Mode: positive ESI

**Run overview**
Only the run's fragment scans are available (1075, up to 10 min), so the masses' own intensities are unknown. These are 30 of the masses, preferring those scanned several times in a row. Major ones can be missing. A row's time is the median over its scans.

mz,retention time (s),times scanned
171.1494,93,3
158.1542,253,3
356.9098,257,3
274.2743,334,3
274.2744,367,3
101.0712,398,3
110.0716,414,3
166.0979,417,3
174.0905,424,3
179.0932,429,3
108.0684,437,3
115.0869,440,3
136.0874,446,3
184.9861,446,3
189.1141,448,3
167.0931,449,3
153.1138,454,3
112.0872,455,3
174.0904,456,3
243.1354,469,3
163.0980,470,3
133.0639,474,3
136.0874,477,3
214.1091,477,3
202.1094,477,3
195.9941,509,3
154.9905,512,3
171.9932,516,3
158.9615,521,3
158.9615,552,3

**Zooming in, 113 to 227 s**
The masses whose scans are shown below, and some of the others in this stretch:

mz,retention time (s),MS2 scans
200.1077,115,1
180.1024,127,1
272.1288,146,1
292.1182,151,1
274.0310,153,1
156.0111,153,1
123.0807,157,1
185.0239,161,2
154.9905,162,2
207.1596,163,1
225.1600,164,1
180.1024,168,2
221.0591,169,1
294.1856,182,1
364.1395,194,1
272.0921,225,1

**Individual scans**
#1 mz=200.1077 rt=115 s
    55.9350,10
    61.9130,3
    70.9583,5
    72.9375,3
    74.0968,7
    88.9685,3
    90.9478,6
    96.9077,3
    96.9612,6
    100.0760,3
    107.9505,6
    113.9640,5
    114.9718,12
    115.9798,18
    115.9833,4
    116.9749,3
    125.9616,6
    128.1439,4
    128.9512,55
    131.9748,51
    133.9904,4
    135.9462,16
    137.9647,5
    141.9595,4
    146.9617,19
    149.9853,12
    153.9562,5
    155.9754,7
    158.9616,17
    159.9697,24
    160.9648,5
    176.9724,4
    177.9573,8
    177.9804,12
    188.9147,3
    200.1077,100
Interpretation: Reads as inorganic or metal-containing ion. Estimated probability 0.80.

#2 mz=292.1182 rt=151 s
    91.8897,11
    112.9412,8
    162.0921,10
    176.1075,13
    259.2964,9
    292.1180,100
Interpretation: Tentative composition C15H18NO5+.

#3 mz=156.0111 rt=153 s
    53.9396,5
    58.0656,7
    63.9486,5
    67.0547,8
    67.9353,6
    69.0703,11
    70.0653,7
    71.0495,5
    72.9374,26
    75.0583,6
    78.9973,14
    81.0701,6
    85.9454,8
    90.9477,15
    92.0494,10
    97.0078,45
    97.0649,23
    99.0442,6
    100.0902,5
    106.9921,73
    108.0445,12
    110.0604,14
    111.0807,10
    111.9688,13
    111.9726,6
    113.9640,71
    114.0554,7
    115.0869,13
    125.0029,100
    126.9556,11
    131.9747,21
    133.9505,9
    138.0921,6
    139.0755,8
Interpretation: Tentative composition C6H6NO2S+. The call may need more than this one scan. Some main peaks are unassigned, so the spectrum may be mixed.

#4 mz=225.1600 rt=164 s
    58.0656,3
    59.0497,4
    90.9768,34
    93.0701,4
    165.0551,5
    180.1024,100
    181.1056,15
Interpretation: Tentative composition C12H21N2O2+. Estimated probability 0.67.
Peak formulas, by exact mass: 180.1024 = C10H14NO2+ (loss of C2H7N) | 93.0701 = C7H9+ (loss of C5H12N2O2) | 59.0497 = C3H7O+ (loss of C9H14N2O)

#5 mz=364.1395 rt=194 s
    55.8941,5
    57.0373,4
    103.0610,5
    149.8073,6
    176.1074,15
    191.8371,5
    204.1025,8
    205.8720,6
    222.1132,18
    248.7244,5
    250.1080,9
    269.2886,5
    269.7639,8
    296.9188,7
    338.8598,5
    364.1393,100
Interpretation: Formula candidates: C18H22NO7+, score 0.21.

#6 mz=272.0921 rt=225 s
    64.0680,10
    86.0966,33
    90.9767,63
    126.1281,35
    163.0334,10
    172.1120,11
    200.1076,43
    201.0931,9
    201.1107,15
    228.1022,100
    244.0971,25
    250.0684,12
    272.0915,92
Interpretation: Tentative composition C15H14NO4+. A better scan would help confirm this. Estimated probability 0.75.
Peak formulas, by exact mass: 272.0915 = C15H14NO4+ (precursor) | 244.0971 = C14H14NO3+ (loss of CO) | 228.1022 = C14H14NO2+ (loss of CO2) | 200.1076 = C13H14NO+ (loss of C2O3) | 172.1120 = C12H14N+ (loss of C3O4)

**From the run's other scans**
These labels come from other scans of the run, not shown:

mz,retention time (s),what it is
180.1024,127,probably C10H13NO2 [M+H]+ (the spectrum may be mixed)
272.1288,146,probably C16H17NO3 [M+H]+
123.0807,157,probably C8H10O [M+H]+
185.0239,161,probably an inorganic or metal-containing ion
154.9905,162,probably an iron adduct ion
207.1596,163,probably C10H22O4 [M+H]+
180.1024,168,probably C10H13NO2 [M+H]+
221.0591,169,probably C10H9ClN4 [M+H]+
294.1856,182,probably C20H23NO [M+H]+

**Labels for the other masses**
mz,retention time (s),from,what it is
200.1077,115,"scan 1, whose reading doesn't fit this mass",unlabelled
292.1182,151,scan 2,tentatively C15H18NO5+
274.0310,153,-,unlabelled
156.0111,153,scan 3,tentatively C6H6NO2S+ (the spectrum may be mixed)
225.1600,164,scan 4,tentatively C12H21N2O2+
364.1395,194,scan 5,unlabelled
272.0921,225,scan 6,tentatively C15H14NO4+